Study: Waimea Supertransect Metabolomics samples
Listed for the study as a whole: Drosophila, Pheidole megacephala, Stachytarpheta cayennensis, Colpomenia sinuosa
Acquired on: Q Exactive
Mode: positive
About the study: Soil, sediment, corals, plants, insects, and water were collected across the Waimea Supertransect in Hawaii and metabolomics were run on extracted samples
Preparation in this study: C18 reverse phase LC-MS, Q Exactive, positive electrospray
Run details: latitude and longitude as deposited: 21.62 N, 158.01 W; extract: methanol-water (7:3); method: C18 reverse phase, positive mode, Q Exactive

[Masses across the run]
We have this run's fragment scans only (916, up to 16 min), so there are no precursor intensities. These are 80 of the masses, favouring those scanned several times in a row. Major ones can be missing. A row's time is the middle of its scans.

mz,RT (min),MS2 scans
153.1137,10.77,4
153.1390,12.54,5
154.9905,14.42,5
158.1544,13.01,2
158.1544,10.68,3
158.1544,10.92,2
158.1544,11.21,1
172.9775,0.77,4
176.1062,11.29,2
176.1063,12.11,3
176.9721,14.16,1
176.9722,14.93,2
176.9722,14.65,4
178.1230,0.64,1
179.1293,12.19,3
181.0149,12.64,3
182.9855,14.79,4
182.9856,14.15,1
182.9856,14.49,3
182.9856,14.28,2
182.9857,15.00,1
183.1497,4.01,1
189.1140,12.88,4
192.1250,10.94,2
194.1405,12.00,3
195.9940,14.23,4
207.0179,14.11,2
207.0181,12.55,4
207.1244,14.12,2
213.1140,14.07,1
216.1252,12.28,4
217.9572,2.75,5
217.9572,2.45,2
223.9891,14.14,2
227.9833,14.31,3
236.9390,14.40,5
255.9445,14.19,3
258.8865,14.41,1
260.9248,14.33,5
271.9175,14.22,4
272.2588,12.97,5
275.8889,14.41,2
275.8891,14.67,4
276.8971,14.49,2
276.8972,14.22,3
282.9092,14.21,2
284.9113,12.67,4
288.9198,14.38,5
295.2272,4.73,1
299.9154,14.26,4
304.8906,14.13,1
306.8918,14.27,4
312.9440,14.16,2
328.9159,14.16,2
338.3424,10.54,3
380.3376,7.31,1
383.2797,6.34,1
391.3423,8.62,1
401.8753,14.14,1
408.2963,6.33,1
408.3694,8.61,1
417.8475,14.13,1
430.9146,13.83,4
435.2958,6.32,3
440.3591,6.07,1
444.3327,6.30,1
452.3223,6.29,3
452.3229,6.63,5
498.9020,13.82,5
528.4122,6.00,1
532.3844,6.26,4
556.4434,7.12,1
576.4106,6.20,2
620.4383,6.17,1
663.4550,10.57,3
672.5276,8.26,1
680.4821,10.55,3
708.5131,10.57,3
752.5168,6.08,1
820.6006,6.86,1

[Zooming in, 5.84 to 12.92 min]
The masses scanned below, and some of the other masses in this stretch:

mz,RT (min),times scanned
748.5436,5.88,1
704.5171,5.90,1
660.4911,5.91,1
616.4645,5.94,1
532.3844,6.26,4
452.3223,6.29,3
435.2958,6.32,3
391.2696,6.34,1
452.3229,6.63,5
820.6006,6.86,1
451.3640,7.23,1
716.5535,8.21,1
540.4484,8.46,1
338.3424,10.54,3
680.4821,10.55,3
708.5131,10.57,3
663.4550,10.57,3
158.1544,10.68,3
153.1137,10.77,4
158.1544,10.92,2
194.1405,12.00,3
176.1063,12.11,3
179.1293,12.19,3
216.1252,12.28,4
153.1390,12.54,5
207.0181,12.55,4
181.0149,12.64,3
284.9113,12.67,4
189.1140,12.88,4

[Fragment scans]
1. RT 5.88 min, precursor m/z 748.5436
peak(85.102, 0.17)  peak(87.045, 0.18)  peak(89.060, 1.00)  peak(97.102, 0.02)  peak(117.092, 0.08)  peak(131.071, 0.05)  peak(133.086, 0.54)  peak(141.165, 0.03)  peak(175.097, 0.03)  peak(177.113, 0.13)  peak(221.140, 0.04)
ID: Tentatively CCCCCCCCCCOCCOCCOCCOCCOCCOCCOCCOCCOCCOCCOCCOCCOCCO or a related isomer (C36H74O14, [M+NH4]+). Estimated probability 0.59. Likely class: Organooxygen compounds.
Peaks:
177.113 = C8H17O4+
133.086 = C6H13O3+
131.071 = C6H11O3+
117.092 = C6H13O2+
89.060 = C4H9O2+
87.045 = C4H7O2+
85.102 = C6H13+

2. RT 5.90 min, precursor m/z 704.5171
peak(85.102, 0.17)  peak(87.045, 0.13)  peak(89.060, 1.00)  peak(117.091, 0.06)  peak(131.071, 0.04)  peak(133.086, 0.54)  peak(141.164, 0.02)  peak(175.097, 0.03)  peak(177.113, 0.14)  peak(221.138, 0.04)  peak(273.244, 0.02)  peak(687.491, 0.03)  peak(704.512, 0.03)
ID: Tentatively CCCCCCCCCCOCCOCCOCCOCCOCCOCCOCCOCCOCCOCCOCCOCCO or a related isomer (C34H70O13, [M+NH4]+). Estimated probability 0.54. Likely class: Organooxygen compounds.
Peaks:
704.512 = precursor
177.113 = C8H17O4+
133.086 = C6H13O3+
117.091 = C6H13O2+
89.060 = C4H9O2+
87.045 = C4H7O2+
85.102 = C6H13+

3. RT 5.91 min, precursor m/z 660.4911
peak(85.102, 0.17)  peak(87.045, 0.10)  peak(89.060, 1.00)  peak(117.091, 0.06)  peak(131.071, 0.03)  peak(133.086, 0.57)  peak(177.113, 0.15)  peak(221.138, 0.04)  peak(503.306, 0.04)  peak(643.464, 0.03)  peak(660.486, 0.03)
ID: Tentatively CCCCCCCCCCOCCOCCOCCOCCOCCOCCOCCOCCOCCOCCOCCO or a related isomer (C32H66O12, [M+NH4]+). Estimated probability 0.60.
Peaks:
660.486 = precursor
221.138 = C10H21O5+
177.113 = C8H17O4+
133.086 = C6H13O3+
117.091 = C6H13O2+
89.060 = C4H9O2+
87.045 = C4H7O2+
85.102 = C6H13+

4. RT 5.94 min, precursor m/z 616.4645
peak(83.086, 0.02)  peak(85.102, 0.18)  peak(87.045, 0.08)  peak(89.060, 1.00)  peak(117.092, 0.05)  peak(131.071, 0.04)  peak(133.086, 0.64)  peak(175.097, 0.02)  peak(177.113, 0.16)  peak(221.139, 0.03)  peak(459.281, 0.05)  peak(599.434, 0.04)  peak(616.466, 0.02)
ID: Tentatively CCCCCCCCCCOCCOCCOCCOCCOCCOCCOCCOCCOCCOCCO or a related isomer (C30H62O11, [M+NH4]+). Estimated probability 0.61.
Peaks:
616.466 = precursor
459.281 = C20H43O11+
177.113 = C8H17O4+
133.086 = C6H13O3+
117.092 = C6H13O2+
89.060 = C4H9O2+
87.045 = C4H7O2+
85.102 = C6H13+

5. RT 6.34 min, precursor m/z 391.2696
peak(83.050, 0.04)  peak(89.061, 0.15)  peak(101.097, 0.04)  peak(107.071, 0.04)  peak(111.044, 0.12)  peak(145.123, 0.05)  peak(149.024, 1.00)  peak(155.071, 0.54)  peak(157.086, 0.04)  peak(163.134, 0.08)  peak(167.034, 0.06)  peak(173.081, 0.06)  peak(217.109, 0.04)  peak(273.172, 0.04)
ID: Tentative composition C20H39O7+. Estimated probability 0.78.
Peaks:
273.172 = C14H25O5+
173.081 = C8H13O4+
167.034 = C8H7O4+
163.134 = C8H19O3+
157.086 = C8H13O3+
155.071 = C8H11O3+
149.024 = C8H5O3+
145.123 = C8H17O2+
111.044 = C6H7O2+
89.061 = C4H9O2+
83.050 = C5H7O+

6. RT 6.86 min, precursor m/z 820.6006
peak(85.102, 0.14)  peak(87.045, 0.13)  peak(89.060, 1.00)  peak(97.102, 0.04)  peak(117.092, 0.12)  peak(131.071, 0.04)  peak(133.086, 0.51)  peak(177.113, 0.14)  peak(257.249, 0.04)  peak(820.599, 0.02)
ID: Tentatively CCCCCCCCCCCCOCCOCCOCCOCCOCCOCCOCCOCCOCCOCCOCCOCCOCCOCCO or a related isomer (C40H82O15, [M+NH4]+). Estimated probability 0.56. Likely class: Organooxygen compounds.
Peaks:
820.599 = precursor
257.249 = C16H33O2+
177.113 = C8H17O4+
133.086 = C6H13O3+
117.092 = C6H13O2+
89.060 = C4H9O2+
87.045 = C4H7O2+
85.102 = C6H13+

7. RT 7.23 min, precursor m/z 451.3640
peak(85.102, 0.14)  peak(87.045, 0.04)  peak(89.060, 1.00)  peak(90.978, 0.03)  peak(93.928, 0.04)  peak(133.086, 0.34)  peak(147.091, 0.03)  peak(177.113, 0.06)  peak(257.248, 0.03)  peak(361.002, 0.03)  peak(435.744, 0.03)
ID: Tentatively Hexaethylene glycol monododecyl ether, CCCCCCCCCCCCOCCOCCOCCOCCOCCOCCO or a related isomer (C24H50O7, [M+H]+). Estimated probability 0.55. Likely class: Organooxygen compounds.
Peaks:
85.102 = C6H13+

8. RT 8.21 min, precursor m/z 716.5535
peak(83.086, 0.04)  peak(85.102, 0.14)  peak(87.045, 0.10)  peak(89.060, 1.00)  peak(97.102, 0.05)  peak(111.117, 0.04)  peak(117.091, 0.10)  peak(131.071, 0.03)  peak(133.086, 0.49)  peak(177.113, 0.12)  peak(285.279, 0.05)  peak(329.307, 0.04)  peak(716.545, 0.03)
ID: Tentatively CCCCCCCCCCCCCCOCCOCCOCCOCCOCCOCCOCCOCCOCCOCCOCCO or a related isomer (C36H74O12, [M+NH4]+). Estimated probability 0.69.
Peaks:
329.307 = C20H41O3+
285.279 = C18H37O2+
177.113 = C8H17O4+
133.086 = C6H13O3+
117.091 = C6H13O2+
97.102 = C7H13+
89.060 = C4H9O2+
87.045 = C4H7O2+
85.102 = C6H13+
83.086 = C6H11+

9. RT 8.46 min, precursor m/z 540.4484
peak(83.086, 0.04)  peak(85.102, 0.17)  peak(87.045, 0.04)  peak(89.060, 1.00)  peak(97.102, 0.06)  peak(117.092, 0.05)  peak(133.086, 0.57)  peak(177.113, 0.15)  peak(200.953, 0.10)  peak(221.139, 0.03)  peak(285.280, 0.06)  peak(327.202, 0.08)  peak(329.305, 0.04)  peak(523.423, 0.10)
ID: Tentatively CCCCCCCCCCCCCCOCCOCCOCCOCCOCCOCCOCCO or a related isomer (C28H58O8, [M+NH4]+). Estimated probability 0.52. Likely class: Organooxygen compounds.
Peaks:
523.423 = C28H59O8+ loss of NH3
327.202 = C14H31O8+
285.280 = C18H37O2+
117.092 = C6H13O2+
97.102 = C7H13+
87.045 = C4H7O2+
85.102 = C6H13+

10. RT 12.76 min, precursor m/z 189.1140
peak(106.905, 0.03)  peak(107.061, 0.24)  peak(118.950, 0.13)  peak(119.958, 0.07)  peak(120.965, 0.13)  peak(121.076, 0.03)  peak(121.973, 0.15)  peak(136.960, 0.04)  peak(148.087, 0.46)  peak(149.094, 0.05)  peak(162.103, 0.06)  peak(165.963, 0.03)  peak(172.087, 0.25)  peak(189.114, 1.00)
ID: Composition C10H13N4+; not identified further. This scan alone may not settle the call. Estimated probability 0.98.
Peaks:
189.114 = precursor
172.087 = C10H10N3+ loss of NH3
162.103 = C9H12N3+ loss of HCN
149.094 = C8H11N3+•
148.087 = C8H10N3+ loss of C2H3N
121.076 = C7H9N2+ loss of C3H4N2
107.061 = C6H7N2+ loss of C4H6N2

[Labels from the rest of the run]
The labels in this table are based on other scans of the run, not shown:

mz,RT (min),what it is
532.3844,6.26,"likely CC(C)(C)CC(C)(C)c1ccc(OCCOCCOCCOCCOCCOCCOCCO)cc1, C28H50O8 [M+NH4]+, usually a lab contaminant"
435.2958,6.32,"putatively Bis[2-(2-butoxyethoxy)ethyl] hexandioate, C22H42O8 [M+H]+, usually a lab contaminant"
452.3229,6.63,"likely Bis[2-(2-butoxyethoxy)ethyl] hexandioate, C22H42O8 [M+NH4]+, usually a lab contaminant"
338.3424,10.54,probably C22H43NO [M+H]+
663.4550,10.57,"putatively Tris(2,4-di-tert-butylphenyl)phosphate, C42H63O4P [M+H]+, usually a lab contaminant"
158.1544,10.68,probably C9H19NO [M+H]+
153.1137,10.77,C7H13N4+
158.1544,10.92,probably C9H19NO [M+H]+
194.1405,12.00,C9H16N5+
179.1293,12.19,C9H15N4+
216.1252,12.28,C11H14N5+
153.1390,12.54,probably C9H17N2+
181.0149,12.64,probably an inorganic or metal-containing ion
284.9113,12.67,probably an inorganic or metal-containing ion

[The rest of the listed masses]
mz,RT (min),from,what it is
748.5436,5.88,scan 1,"tentatively CCCCCCCCCCOCCOCCOCCOCCOCCOCCOCCOCCOCCOCCOCCOCCOCCO or an isomer, C36H74O14 [M+NH4]+, usually a lab contaminant"
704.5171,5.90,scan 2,"tentatively CCCCCCCCCCOCCOCCOCCOCCOCCOCCOCCOCCOCCOCCOCCOCCO or an isomer, C34H70O13 [M+NH4]+, usually a lab contaminant"
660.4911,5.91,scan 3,"tentatively CCCCCCCCCCOCCOCCOCCOCCOCCOCCOCCOCCOCCOCCOCCO or an isomer, C32H66O12 [M+NH4]+, usually a lab contaminant"
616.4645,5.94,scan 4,"tentatively CCCCCCCCCCOCCOCCOCCOCCOCCOCCOCCOCCOCCOCCO or an isomer, C30H62O11 [M+NH4]+, usually a lab contaminant"
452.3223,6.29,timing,"probably [M+NH4]+ of the molecule that gives 435.2958 (putatively Bis[2-(2-butoxyethoxy)ethyl] hexandioate), usually a lab contaminant"
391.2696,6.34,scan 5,tentatively C20H39O7+
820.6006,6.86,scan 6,"tentatively CCCCCCCCCCCCOCCOCCOCCOCCOCCOCCOCCOCCOCCOCCOCCOCCOCCOCCO or an isomer, C40H82O15 [M+NH4]+, usually a lab contaminant"
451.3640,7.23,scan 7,"tentatively Hexaethylene glycol monododecyl ether or an isomer, C24H50O7 [M+H]+, usually a lab contaminant"
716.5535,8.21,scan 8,"tentatively CCCCCCCCCCCCCCOCCOCCOCCOCCOCCOCCOCCOCCOCCOCCOCCO or an isomer, C36H74O12 [M+NH4]+, usually a lab contaminant"
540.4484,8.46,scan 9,"tentatively CCCCCCCCCCCCCCOCCOCCOCCOCCOCCOCCOCCO or an isomer, C28H58O8 [M+NH4]+, usually a lab contaminant"
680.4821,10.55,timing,"probably [M+NH4]+ of the molecule that gives 663.4550 (putatively Tris(2,4-di-tert-butylphenyl)phosphate), usually a lab contaminant"
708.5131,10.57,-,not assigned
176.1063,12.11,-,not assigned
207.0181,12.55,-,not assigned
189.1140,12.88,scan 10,probably C10H13N4+

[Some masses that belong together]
- At 6.32 min, 2 masses probably come from one molecule, putatively Bis[2-(2-butoxyethoxy)ethyl] hexandioate (C22H42O8), usually a lab contaminant: 435.2958 [M+H]+ and 452.3223 [M+NH4]+.
- At 10.57 min, 2 masses probably come from one molecule, putatively Tris(2,4-di-tert-butylphenyl)phosphate (C42H63O4P), usually a lab contaminant: 663.4550 [M+H]+ and 680.4821 [M+NH4]+.